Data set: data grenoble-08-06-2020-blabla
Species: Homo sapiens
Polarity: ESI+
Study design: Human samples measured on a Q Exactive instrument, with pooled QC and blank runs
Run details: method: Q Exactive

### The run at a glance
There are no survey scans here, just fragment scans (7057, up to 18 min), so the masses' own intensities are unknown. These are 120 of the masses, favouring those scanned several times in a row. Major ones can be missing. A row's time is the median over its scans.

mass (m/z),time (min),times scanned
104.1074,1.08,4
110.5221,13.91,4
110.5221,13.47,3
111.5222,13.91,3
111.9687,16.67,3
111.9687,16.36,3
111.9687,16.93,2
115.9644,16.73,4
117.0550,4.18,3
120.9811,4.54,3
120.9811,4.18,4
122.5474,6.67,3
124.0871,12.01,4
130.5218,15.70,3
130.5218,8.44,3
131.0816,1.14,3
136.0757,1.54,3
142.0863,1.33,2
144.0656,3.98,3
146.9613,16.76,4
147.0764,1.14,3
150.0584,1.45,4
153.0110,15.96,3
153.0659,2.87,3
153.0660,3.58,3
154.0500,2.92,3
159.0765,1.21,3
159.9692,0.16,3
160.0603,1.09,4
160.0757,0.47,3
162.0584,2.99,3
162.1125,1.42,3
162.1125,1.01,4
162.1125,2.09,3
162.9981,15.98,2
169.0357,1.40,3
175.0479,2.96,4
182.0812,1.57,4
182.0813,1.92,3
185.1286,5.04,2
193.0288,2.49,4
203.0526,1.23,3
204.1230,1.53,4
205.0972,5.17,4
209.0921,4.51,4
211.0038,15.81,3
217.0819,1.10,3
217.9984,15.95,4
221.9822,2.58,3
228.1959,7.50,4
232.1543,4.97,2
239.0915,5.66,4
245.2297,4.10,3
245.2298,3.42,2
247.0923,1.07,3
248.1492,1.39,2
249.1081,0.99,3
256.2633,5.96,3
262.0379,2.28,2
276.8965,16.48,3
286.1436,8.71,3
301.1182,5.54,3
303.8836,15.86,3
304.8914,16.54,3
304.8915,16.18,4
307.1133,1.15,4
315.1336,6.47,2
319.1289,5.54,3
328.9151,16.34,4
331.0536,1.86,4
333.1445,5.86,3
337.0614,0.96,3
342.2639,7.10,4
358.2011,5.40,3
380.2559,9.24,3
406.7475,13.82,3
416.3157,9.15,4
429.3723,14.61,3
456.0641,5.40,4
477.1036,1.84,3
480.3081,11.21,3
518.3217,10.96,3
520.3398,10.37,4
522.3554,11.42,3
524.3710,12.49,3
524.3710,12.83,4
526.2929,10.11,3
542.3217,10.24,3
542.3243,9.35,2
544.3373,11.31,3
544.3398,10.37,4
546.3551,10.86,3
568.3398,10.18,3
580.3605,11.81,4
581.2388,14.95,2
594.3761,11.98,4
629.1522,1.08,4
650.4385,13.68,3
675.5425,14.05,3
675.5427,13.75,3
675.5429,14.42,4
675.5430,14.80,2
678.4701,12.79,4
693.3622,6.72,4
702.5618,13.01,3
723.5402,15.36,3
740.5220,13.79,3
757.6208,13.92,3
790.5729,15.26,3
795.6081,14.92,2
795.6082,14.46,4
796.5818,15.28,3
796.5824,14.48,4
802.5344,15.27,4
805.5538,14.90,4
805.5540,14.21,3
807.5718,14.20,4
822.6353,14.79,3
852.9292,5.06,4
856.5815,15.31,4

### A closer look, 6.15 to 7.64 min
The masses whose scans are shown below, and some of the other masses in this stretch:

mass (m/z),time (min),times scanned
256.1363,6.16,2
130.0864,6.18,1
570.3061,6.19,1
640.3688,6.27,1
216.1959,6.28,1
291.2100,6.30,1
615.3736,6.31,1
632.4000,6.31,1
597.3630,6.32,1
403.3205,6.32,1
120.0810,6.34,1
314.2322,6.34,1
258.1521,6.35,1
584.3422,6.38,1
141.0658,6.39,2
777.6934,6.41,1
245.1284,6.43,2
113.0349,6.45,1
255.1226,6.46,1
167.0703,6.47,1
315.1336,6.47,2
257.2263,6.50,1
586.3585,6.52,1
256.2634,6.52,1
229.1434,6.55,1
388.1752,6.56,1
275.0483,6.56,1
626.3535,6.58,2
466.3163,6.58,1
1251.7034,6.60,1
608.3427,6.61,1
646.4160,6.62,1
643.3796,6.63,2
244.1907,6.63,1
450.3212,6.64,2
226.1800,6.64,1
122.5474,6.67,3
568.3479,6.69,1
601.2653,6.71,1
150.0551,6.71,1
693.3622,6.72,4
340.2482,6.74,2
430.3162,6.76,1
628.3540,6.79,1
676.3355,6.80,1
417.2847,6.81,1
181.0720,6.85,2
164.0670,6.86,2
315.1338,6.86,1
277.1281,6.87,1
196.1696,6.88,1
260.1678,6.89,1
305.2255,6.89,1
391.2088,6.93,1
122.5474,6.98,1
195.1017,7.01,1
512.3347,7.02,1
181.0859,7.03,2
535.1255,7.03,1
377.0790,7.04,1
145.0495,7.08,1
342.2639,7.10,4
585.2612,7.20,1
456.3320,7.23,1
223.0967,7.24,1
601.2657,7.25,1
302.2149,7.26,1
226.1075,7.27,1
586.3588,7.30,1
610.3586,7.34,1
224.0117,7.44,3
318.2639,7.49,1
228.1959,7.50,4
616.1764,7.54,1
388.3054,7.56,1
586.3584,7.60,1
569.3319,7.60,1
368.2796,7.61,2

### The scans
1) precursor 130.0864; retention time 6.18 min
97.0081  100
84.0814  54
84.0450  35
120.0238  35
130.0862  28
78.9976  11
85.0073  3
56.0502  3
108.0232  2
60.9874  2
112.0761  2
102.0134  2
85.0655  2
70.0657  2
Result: The ion is C6H12NO2+. Some main peaks are unassigned, so the spectrum may be mixed.

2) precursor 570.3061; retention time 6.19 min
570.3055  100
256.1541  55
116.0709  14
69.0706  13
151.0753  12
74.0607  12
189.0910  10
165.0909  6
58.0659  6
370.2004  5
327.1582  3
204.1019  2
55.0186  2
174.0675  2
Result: The ion is C32H44NO8+.
Peak formulas, by exact mass:
- 55.0186 = C3H3O+
- 58.0659 = C3H8N+
- 69.0706 = C5H9+
- 74.0607 = C3H8NO+
- 116.0709 = C5H10NO2+
- 151.0753 = C9H11O2+
- 165.0909 = C10H13O2+
- 189.0910 = C12H13O2+
- 204.1019 = C12H14NO2+
- 570.3055 = C32H44NO8+ precursor

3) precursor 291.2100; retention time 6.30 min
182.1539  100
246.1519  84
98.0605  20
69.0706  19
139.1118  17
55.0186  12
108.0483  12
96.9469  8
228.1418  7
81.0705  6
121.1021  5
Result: Best ion formula, uncertain: C14H31N2O2S+. This ion alone may not settle the call.
Peak formulas, by exact mass:
- 55.0186 = C3H3O+
- 69.0706 = C5H9+
- 81.0705 = C6H9+
- 98.0605 = C5H8NO+
- 108.0483 = C3H10NOS+
- 121.1021 = C9H13+
- 139.1118 = C9H15O+
- 182.1539 = C11H20NO+
- 228.1418 = C12H22NOS+

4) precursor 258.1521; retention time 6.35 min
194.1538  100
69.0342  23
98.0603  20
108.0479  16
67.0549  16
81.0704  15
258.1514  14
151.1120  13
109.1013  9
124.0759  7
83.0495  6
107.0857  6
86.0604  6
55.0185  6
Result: C13H24NO2S+; most likely C13H23NO2S as [M+H]+. No structure assigned.
Structure candidates for C13H23NO2S [M+H]+, most likely first:
- 39% N-[2-(methylsulfinyl)ethyl]-2,4-decadienamide, CCCCCC=CC=CC(=O)NCC[S+](C)[O-]
- 61% none of these
Peak formulas, by exact mass:
- 55.0185 = C3H3O+
- 67.0549 = C5H7+
- 69.0342 = C4H5O+
- 81.0704 = C6H9+
- 83.0495 = C5H7O+
- 86.0604 = C4H8NO+
- 98.0603 = C5H8NO+
- 107.0857 = C8H11+
- 108.0479 = C3H10NOS+
- 109.1013 = C8H13+
- 124.0759 = C7H10NO+
- 151.1120 = C10H15O+
- 194.1538 = C12H20NO+ (loss of CH4OS)
- 258.1514 = C13H24NO2S+ precursor

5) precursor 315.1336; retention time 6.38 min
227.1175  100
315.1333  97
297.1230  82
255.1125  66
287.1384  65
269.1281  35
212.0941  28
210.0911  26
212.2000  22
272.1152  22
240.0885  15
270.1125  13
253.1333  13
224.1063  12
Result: The ion is C17H19N2O4+.

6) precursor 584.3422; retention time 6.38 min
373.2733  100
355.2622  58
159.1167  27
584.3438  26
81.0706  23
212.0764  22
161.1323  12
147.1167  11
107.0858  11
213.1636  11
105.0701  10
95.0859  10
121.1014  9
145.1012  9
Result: The ion is C30H50NO10+.

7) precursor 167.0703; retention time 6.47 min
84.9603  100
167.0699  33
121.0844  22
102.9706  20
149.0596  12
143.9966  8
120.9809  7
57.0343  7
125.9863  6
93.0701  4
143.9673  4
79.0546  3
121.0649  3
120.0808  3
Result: C9H11O3+; most likely C9H10O3 as [M+H]+. No structure assigned. Some main peaks are unassigned, so the spectrum may be mixed.

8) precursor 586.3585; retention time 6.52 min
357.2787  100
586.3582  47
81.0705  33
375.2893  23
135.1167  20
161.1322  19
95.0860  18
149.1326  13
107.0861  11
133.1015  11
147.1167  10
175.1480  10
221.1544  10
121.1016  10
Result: The ion is C30H52NO10+.
Peak formulas, by exact mass:
- 81.0705 = C6H9+
- 95.0860 = C7H11+
- 107.0861 = C8H11+
- 121.1016 = C9H13+
- 133.1015 = C10H13+
- 135.1167 = C10H15+
- 147.1167 = C11H15+
- 149.1326 = C11H17+
- 161.1322 = C12H17+
- 175.1480 = C13H19+
- 221.1544 = C14H21O2+
- 586.3582 = C30H52NO10+ precursor

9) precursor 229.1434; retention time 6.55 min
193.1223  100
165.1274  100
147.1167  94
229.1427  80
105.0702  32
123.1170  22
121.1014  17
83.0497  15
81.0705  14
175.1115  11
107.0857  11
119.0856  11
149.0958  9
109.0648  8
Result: A weak lead: FA 12:2;O2, C12H20O4, [M+H]+.
Peak formulas, by exact mass:
- 81.0705 = C6H9+
- 83.0497 = C5H7O+
- 105.0702 = C8H9+
- 107.0857 = C8H11+
- 109.0648 = C7H9O+
- 119.0856 = C9H11+
- 121.1014 = C9H13+
- 123.1170 = C9H15+
- 147.1167 = C11H15+
- 149.0958 = C10H13O+
- 165.1274 = C11H17O+ (loss of CH2O2 + H2O)
- 175.1115 = C12H15O+ (loss of 3 H2O)
- 193.1223 = C12H17O2+ (loss of 2 H2O)
- 229.1427 = C12H21O4+ precursor

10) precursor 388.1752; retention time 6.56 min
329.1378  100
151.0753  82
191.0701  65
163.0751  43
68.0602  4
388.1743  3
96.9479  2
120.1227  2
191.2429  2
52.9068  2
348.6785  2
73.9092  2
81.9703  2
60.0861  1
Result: Best ion formula, uncertain: C21H26NO6+.
Peak formulas, by exact mass:
- 151.0753 = C9H11O2+
- 163.0751 = C10H11O2+
- 191.0701 = C11H11O3+
- 388.1743 = C21H26NO6+ precursor

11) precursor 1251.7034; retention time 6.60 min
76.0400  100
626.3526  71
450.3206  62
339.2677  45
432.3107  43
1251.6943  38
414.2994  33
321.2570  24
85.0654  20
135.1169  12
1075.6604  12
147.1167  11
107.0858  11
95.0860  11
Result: [2M+H]+ of C32H51NO11; a weak lead is Glycochenodeoxycholic acid 3-glucuronide, CC(CCC(=O)NCC(=O)O)C1CCC2C3C(O)CC4CC(OC5OC(C(=O)O)C(O)C(O)C5O)CCC4(C)C3CCC12C or something close to it. This ion alone may not settle the call.
Peak formulas, by exact mass:
- 76.0400 = C2H6NO2+
- 85.0654 = C5H9O+
- 95.0860 = C7H11+
- 107.0858 = C8H11+
- 135.1169 = C10H15+
- 147.1167 = C11H15+
- 1075.6604 = C59H95O17+
- 1251.6943 = C64H103N2O22+ precursor

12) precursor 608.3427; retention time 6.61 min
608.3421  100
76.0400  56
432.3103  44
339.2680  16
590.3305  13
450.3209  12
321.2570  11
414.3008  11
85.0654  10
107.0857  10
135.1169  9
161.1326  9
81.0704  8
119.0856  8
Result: Comes out with scan 11, and together they fit one molecule, C32H51NO11, as [2M+H]+ there and [M+H-H2O]+ here. So this ion is probably C32H50NO10+.
Peak formulas, by exact mass:
- 76.0400 = C2H6NO2+
- 81.0704 = C6H9+
- 85.0654 = C5H9O+
- 107.0857 = C8H11+
- 119.0856 = C9H11+
- 135.1169 = C10H15+
- 161.1326 = C12H17+
- 414.3008 = C26H40NO3+
- 608.3421 = C32H50NO10+ precursor

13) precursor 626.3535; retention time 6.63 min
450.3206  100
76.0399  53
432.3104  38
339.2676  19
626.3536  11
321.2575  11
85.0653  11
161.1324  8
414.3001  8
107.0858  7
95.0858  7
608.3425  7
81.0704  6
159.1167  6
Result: Comes out with scan 11, and the two masses fit one molecule, C32H51NO11, as [2M+H]+ there and [M+H]+ here. [M+H]+ of C32H51NO11; a weak lead is Glycochenodeoxycholic acid 3-glucuronide, CC(CCC(=O)NCC(=O)O)C1CCC2C3C(O)CC4CC(OC5OC(C(=O)O)C(O)C(O)C5O)CCC4(C)C3CCC12C or something close to it.
Structure candidates for C32H51NO11 [M+H]+, most likely first:
- 30% Glycochenodeoxycholic acid 3-glucuronide, CC(CCC(=O)NCC(=O)O)C1CCC2C3C(O)CC4CC(OC5OC(C(=O)O)C(O)C(O)C5O)CCC4(C)C3CCC12C
- 4% CC(CCC(=O)NCC(=O)O)C1CCC2C3CCC4CC(OC5OC(C(=O)O)C(O)C(O)C5O)CCC4(C)C3CC(O)C12C (in silico)
- 66% none of these
Peak formulas, by exact mass:
- 76.0399 = C2H6NO2+
- 81.0704 = C6H9+
- 85.0653 = C5H9O+
- 95.0858 = C7H11+
- 107.0858 = C8H11+
- 159.1167 = C12H15+
- 161.1324 = C12H17+
- 626.3536 = C32H52NO11+ precursor

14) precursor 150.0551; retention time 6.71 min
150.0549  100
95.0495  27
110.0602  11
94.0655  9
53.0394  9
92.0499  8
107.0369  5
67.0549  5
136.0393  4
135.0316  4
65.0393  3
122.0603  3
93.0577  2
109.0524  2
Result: The ion is C8H8NO2+.
Peak formulas, by exact mass:
- 53.0394 = C4H5+ (loss of C4H3NO2)
- 65.0393 = C5H5+ (loss of C3H3NO2)
- 67.0549 = C5H7+ (loss of C3HNO2)
- 92.0499 = C6H6N+ (loss of C2H2O2)
- 94.0655 = C6H8N+ (loss of C2O2)
- 95.0495 = C6H7O+ (loss of C2HNO)
- 107.0369 = C6H5NO+•
- 122.0603 = C7H8NO+ (loss of CO)
- 135.0316 = C7H5NO2+•
- 136.0393 = C7H6NO2+ (loss of CH2)
- 150.0549 = C8H8NO2+ precursor

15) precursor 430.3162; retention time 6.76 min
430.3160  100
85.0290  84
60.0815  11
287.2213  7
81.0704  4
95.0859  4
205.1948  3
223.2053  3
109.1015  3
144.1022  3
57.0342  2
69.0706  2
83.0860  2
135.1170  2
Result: Fragments are those of a acylcarnitine. Mass fits CAR 16:1;O2, C23H43NO6, as [M+H]+. Only the carbons, unsaturation and extra oxygens of the chain are known.
Peak formulas, by exact mass:
- 60.0815 = C3H10N+
- 81.0704 = C6H9+
- 85.0290 = C4H5O2+
- 95.0859 = C7H11+
- 430.3160 = C23H44NO6+ precursor

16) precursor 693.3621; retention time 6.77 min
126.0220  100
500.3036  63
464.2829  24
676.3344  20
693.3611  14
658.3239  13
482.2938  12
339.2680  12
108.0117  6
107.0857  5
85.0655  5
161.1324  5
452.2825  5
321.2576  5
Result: C32H57N2O12S+; most likely C32H53NO12S as [M+NH4]+. No structure assigned. Likely class: Steroids and steroid derivatives.
Structure candidates for C32H53NO12S [M+NH4]+, most likely first:
- 16% CC(CCC(=O)NCCS(=O)(=O)O)C1CCC2C3CC(O)C4CC(OC5OC(C(=O)O)C(O)C(O)C5O)CCC4(C)C3CCC12C
- 9% CC(CCC(=O)NCCS(=O)(=O)O)C1CCC2C3C(O)CC4CC(OC5OC(C(=O)O)C(O)C(O)C5O)CCC4(C)C3CCC12C (in silico)
- 5% CC(CCC(=O)NCCS(=O)(=O)O)C1CCC2C3CCC4CC(OC5OC(C(=O)O)C(O)C(O)C5O)CCC4(C)C3CC(O)C12C
- 70% none of these
Peak formulas, by exact mass:
- 85.0655 = C5H9O+
- 107.0857 = C8H11+
- 108.0117 = C2H6NO2S+
- 126.0220 = C2H8NO3S+
- 161.1324 = C12H17+
- 321.2576 = C16H37N2O2S+
- 464.2829 = C26H42NO4S+
- 482.2938 = C26H44NO5S+
- 500.3036 = C29H42NO6+
- 693.3611 = C32H57N2O12S+ precursor

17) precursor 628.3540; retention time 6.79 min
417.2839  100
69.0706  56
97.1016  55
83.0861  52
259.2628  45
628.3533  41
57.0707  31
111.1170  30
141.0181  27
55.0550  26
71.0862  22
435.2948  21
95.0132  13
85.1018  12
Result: C28H54NO14+; most likely C28H50O14 as [M+NH4]+. No structure assigned.
Peak formulas, by exact mass:
- 55.0550 = C4H7+
- 57.0707 = C4H9+
- 69.0706 = C5H9+
- 71.0862 = C5H11+
- 83.0861 = C6H11+
- 85.1018 = C6H13+
- 95.0132 = C5H3O2+
- 97.1016 = C7H13+
- 111.1170 = C8H15+
- 141.0181 = C6H5O4+
- 628.3533 = C28H54NO14+ precursor

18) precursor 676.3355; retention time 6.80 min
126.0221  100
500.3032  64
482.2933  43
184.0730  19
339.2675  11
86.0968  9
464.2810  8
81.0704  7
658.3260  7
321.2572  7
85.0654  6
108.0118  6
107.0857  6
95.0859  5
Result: Appears at about the same time as scan 16, and the two masses fit one molecule, C32H53NO12S, as [M+NH4]+ there and [M+H]+ here. That would make the ion C32H54NO12S+.
Peak formulas, by exact mass:
- 81.0704 = C6H9+
- 85.0654 = C5H9O+
- 86.0968 = C5H12N+
- 95.0859 = C7H11+
- 107.0857 = C8H11+
- 108.0118 = C2H6NO2S+
- 126.0221 = C2H8NO3S+
- 464.2810 = C29H38NO4+
- 482.2933 = C29H40NO5+
- 500.3032 = C29H42NO6+
- 658.3260 = C32H52NO11S+ (loss of H2O)

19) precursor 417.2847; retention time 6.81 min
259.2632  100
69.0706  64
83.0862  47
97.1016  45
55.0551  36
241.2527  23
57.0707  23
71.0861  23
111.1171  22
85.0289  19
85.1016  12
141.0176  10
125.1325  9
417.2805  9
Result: Best ion formula, uncertain: C22H41O7+.
Peak formulas, by exact mass:
- 55.0551 = C4H7+
- 57.0707 = C4H9+
- 69.0706 = C5H9+
- 71.0861 = C5H11+
- 83.0862 = C6H11+
- 85.0289 = C4H5O2+
- 85.1016 = C6H13+
- 97.1016 = C7H13+
- 111.1171 = C8H15+
- 125.1325 = C9H17+
- 241.2527 = C16H33O+
- 259.2632 = C16H35O2+

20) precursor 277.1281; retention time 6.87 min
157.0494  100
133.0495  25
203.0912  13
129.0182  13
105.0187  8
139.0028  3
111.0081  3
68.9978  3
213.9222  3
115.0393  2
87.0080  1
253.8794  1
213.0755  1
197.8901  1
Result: Putatively Triethyl citrate (C12H20O7, [M+H]+): CCOC(=O)CC(O)(CC(=O)OCC)C(=O)OCC.
Peak formulas, by exact mass:
- 68.9978 = C3HO2+
- 87.0080 = C3H3O3+
- 105.0187 = C3H5O4+
- 111.0081 = C5H3O3+
- 115.0393 = C5H7O3+
- 129.0182 = C5H5O4+
- 133.0495 = C5H9O4+
- 157.0494 = C7H9O4+
- 203.0912 = C9H15O5+ (loss of C3H6O2)
- 213.0755 = C10H13O5+

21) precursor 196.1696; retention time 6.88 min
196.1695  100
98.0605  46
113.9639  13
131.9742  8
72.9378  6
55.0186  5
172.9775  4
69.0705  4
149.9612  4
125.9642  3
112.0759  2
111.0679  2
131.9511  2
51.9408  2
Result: C12H22NO+; most likely C12H21NO as [M+H]+. No structure assigned.
Peak formulas, by exact mass:
- 55.0186 = C3H3O+
- 69.0705 = C5H9+
- 98.0605 = C5H8NO+ (loss of C7H14)
- 112.0759 = C6H10NO+ (loss of C6H12)
- 196.1695 = C12H22NO+ precursor

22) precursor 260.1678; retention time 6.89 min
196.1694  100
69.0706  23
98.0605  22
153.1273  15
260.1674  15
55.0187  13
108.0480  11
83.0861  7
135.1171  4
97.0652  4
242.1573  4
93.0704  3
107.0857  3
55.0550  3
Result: C13H26NO2S+; most likely C13H25NO2S as [M+H]+. No structure assigned.
Peak formulas, by exact mass:
- 55.0187 = C3H3O+
- 69.0706 = C5H9+
- 83.0861 = C6H11+
- 98.0605 = C5H8NO+
- 108.0480 = C3H10NOS+
- 135.1171 = C10H15+
- 153.1273 = C10H17O+
- 196.1694 = C12H22NO+ (loss of CH4OS)
- 260.1674 = C13H26NO2S+ precursor

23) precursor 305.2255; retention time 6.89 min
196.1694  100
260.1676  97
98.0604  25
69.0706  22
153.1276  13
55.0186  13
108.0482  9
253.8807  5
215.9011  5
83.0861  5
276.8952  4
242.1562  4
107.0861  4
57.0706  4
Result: Precursor loses C2H7N to 260.1676. Fragments with one fitting formula: 98.0604 C5H8NO+, 69.0706 C5H9+.

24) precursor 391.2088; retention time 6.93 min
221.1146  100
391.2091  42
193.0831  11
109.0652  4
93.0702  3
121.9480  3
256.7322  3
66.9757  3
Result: The ion is C20H32NaO6+. Likely class: Carboxylic acids and derivatives.
Peak formulas, by exact mass:
- 221.1146 = C11H18NaO3+
- 391.2091 = C20H32NaO6+ precursor

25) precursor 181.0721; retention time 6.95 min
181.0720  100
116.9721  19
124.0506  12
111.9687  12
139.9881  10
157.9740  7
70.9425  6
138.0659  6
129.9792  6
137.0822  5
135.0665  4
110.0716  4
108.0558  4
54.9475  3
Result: C7H9N4O2+; most likely C7H8N4O2 as [M+H]+. No structure assigned.

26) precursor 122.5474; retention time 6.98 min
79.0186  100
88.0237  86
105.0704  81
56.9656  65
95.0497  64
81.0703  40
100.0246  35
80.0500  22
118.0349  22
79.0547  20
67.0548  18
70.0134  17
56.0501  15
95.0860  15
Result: Unknown.

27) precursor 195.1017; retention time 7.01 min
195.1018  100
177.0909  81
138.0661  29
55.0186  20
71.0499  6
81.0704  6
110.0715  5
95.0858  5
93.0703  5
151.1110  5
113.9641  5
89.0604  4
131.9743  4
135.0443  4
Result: C11H15O3+; most likely C11H14O3 as [M+H]+. No structure assigned.
Peak formulas, by exact mass:
- 55.0186 = C3H3O+
- 71.0499 = C4H7O+
- 81.0704 = C6H9+
- 93.0703 = C7H9+
- 95.0858 = C7H11+
- 135.0443 = C8H7O2+ (loss of C3H8O)
- 177.0909 = C11H13O2+ (loss of H2O)
- 195.1018 = C11H15O3+ precursor

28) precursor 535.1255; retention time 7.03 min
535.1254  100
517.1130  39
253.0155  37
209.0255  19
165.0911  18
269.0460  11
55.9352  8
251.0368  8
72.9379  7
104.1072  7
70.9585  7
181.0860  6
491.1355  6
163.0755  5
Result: Fragments with one fitting formula: 104.1072 C5H14NO+.

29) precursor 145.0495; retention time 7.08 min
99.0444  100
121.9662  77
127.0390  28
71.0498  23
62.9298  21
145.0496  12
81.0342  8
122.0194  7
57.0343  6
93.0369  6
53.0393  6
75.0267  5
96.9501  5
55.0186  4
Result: The ion is C6H9O4+. A better scan would help confirm this.
Peak formulas, by exact mass:
- 53.0393 = C4H5+ (loss of C2H4O4)
- 55.0186 = C3H3O+ (loss of C3H6O3)
- 57.0343 = C3H5O+ (loss of C3H4O3)
- 71.0498 = C4H7O+ (loss of C2H2O3)
- 81.0342 = C5H5O+ (loss of CH2O2 + H2O)
- 99.0444 = C5H7O2+ (loss of CH2O2)
- 127.0390 = C6H7O3+ (loss of H2O)
- 145.0496 = C6H9O4+ precursor

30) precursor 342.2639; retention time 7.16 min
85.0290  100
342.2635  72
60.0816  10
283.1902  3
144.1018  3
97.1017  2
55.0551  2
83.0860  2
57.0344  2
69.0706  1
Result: [M+H]+ of CAR 12:1, C19H35NO4 (rule-based lipid annotation). Double-bond position and branching are not determined.
Peak formulas, by exact mass:
- 60.0816 = C3H10N+
- 85.0290 = C4H5O2+
- 342.2635 = C19H36NO4+ precursor

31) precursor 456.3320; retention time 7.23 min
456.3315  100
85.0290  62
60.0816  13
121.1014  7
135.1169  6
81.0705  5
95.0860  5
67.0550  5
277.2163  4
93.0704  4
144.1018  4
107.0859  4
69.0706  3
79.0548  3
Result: Level 3: CAR 18:2;O2 | C25H45NO6 | [M+H]+. The places of the oxygens and of any double bond are not determined.
Peak formulas, by exact mass:
- 60.0816 = C3H10N+
- 67.0550 = C5H7+
- 69.0706 = C5H9+
- 79.0548 = C6H7+
- 81.0705 = C6H9+
- 85.0290 = C4H5O2+
- 93.0704 = C7H9+
- 95.0860 = C7H11+
- 107.0859 = C8H11+
- 121.1014 = C9H13+
- 135.1169 = C10H15+
- 144.1018 = C7H14NO2+
- 277.2163 = C18H29O2+
- 456.3315 = C25H46NO6+ precursor

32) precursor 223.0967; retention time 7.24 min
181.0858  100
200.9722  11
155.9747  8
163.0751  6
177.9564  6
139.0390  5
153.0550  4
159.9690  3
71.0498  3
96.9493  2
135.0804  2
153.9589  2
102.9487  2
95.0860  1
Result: C12H15O4+; most likely C12H14O4 as [M+H]+. No structure assigned.
Structure candidates, most likely first:
- 10% CMPF, CCCc1oc(CCC(=O)O)c(C(=O)O)c1C as [M+H-H2O]+
- 5% (5-hydroxy-4-methoxy-2-prop-1-enylphenyl) acetate, CC=Cc1cc(OC)c(O)cc1OC(C)=O as [M+H]+
- 3% 6-hydroxy-7-methoxy-4,4-dimethyl-3H-chromen-2-one, COc1cc2c(cc1O)C(C)(C)CC(=O)O2 as [M+H]+
- 3% 5,7-dimethoxy-4-methyl-3,4-dihydrochromen-2-one, COc1cc(OC)c2c(c1)OC(=O)CC2C as [M+H]+
- 79% none of these
Peak formulas, by exact mass:
- 139.0390 = C7H7O3+ (loss of C5H8O)
- 163.0751 = C10H11O2+ (loss of C2H4O2)
- 181.0858 = C10H13O3+ (loss of C2H2O)

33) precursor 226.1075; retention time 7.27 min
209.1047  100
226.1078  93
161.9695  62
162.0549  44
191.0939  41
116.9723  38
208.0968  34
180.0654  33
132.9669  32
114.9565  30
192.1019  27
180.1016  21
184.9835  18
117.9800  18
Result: C11H16NO4+; most likely C11H15NO4 as [M+H]+. No structure assigned.

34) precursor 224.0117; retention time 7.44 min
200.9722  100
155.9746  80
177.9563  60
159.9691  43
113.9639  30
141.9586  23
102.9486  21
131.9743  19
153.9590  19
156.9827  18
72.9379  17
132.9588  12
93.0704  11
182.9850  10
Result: Reads as inorganic or metal-containing ion.

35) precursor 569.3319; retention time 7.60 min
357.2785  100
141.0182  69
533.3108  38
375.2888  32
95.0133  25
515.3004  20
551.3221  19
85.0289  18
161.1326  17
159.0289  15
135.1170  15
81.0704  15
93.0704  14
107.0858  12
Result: C30H49O10+; most likely C30H48O10 as [M+H]+. No structure assigned. Likely class: Steroids and steroid derivatives.
Structure candidates for C30H48O10 [M+H]+, most likely first:
- 11% deoxycholoyl-24-O-(beta-glucuronate), CC(CCC(=O)OC1OC(C(=O)O)C(O)C(O)C1O)C1CCC2C3CCC4CC(O)CCC4(C)C3CC(O)C12C
- 9% chenodeoxycholoyl-24-O-(beta-glucuronate), CC(CCC(=O)OC1OC(C(=O)O)C(O)C(O)C1O)C1CCC2C3C(O)CC4CC(O)CCC4(C)C3CCC12C
- 7% hyodeoxycholate 6-O-(beta-glucuronate), CC(CCC(=O)O)C1CCC2C3CC(OC4OC(C(=O)O)C(O)C(O)C4O)C4CC(O)CCC4(C)C3CCC12C
- 5% CC(CCC(=O)O)C1CCC2C3C(O)CC4CC(OC(=O)C(O)C(O)C(O)C(O)C=O)CCC4(C)C3CCC12C (in silico)
- 68% none of these
Peak formulas, by exact mass:
- 81.0704 = C6H9+
- 85.0289 = C4H5O2+
- 93.0704 = C7H9+
- 95.0133 = C5H3O2+
- 107.0858 = C8H11+
- 135.1170 = C10H15+
- 141.0182 = C6H5O4+
- 159.0289 = C6H7O5+
- 161.1326 = C12H17+
- 515.3004 = C30H43O7+ (loss of 3 H2O)
- 551.3221 = C30H47O9+ (loss of H2O)

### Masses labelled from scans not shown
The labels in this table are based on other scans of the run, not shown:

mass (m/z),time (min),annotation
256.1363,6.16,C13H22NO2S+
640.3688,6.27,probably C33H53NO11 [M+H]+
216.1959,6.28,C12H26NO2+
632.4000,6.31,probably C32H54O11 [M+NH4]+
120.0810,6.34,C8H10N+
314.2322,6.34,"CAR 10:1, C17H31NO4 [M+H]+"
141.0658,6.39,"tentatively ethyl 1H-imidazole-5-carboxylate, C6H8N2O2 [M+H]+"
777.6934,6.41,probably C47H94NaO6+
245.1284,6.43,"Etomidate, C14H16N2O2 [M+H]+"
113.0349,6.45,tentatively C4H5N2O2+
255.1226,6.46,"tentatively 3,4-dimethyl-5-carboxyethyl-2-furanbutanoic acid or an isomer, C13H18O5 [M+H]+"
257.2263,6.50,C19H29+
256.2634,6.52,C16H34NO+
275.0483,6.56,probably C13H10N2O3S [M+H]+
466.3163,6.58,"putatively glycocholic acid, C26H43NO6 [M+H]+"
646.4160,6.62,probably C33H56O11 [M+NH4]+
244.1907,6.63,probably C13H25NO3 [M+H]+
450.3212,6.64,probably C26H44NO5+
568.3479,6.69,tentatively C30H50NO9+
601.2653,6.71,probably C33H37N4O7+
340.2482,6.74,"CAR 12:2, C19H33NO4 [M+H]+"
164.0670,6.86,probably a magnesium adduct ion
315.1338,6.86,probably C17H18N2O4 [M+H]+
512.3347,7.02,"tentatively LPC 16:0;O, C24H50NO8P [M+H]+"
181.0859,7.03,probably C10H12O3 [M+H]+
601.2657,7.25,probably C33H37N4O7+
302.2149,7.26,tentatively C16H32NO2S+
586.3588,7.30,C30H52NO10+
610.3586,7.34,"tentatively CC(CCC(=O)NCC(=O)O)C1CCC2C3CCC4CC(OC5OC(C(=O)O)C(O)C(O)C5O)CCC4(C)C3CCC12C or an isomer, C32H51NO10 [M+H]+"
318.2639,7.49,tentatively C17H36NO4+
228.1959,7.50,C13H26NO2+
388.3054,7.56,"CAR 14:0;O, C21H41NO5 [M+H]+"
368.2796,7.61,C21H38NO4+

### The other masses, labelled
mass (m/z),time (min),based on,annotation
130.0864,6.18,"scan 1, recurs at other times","probably C6H12NO2+ (the spectrum may be mixed) (perhaps background, or a peak's tail)"
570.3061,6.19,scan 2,C32H44NO8+
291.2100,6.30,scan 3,tentatively C14H31N2O2S+
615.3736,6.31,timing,probably [M+H]+ of the molecule that gives 632.4000 (C32H54O11)
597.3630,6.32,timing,probably [M+H-H2O]+ of the molecule that gives 632.4000 (C32H54O11)
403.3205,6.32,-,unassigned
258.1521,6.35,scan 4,probably C13H23NO2S [M+H]+
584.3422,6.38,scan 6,probably C30H50NO10+
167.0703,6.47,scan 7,probably C9H10O3 [M+H]+ (the spectrum may be mixed)
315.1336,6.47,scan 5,probably C17H19N2O4+
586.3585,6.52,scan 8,C30H52NO10+
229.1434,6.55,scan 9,"tentatively FA 12:2;O2, C12H20O4 [M+H]+"
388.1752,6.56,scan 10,tentatively C21H26NO6+
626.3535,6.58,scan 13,"tentatively Glycochenodeoxycholic acid 3-glucuronide or an isomer, C32H51NO11 [M+H]+"
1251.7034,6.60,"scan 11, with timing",probably [2M+H]+ of the molecule that gives 626.3535 (tentatively Glycochenodeoxycholic acid 3-glucuronide or an isomer)
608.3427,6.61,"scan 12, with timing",probably [M+H-H2O]+ of the molecule that gives 626.3535 (tentatively Glycochenodeoxycholic acid 3-glucuronide or an isomer)
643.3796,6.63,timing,probably [M+NH4]+ of the molecule that gives 626.3535 (tentatively Glycochenodeoxycholic acid 3-glucuronide or an isomer)
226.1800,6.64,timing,probably [M+H-H2O]+ of the molecule that gives 244.1907 (C13H25NO3)
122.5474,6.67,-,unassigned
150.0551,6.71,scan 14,C8H8NO2+
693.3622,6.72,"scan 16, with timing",probably [M+NH4]+ of the molecule that gives 676.3355 (C32H53NO12S)
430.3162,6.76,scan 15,"CAR 16:1;O2, C23H43NO6 [M+H]+"
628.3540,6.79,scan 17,probably C28H50O14 [M+NH4]+
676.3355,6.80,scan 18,probably C32H53NO12S [M+H]+
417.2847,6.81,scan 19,tentatively C22H41O7+
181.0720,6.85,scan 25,probably C7H8N4O2 [M+H]+
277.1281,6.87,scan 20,"putatively Triethyl citrate, C12H20O7 [M+H]+, usually a lab contaminant"
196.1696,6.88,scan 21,probably C12H21NO [M+H]+
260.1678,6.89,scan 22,probably C13H25NO2S [M+H]+
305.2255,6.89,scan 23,unassigned
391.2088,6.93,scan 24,C20H32NaO6+
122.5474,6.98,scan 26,unassigned
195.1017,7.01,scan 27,probably C11H14O3 [M+H]+
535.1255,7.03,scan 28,unassigned
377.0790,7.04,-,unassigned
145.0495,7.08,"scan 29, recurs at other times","probably C6H9O4+ (perhaps background, or a peak's tail)"
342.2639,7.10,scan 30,"CAR 12:1, C19H35NO4 [M+H]+"
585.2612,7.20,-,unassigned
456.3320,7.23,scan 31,"CAR 18:2;O2, C25H45NO6 [M+H]+"
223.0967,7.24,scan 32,probably C12H14O4 [M+H]+
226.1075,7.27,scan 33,probably C11H15NO4 [M+H]+
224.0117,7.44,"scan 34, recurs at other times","probably an inorganic or metal-containing ion (perhaps background, or a peak's tail)"
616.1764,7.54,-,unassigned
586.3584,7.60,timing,probably [M+NH4]+ of the molecule that gives 569.3319 (C30H48O10)
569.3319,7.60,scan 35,probably C30H48O10 [M+H]+

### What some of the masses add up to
- At 6.31 min, 3 masses probably come from one molecule, C32H54O11: 632.4000 [M+NH4]+, 615.3736 [M+H]+ and 597.3630 [M+H-H2O]+.
- At 6.58 min, 4 masses probably come from one molecule, tentatively Glycochenodeoxycholic acid 3-glucuronide or an isomer (C32H51NO11): 626.3535 [M+H]+, 643.3796 [M+NH4]+, 608.3427 [M+H-H2O]+ and 1251.7034 [2M+H]+.
- At 6.63 min, 2 masses probably come from one molecule, C13H25NO3: 244.1907 [M+H]+ and 226.1800 [M+H-H2O]+.
- At 6.80 min, 2 masses probably come from one molecule, C32H53NO12S: 676.3355 [M+H]+ and 693.3622 [M+NH4]+.
- At 7.60 min, 2 masses probably come from one molecule, C30H48O10: 569.3319 [M+H]+ and 586.3584 [M+NH4]+.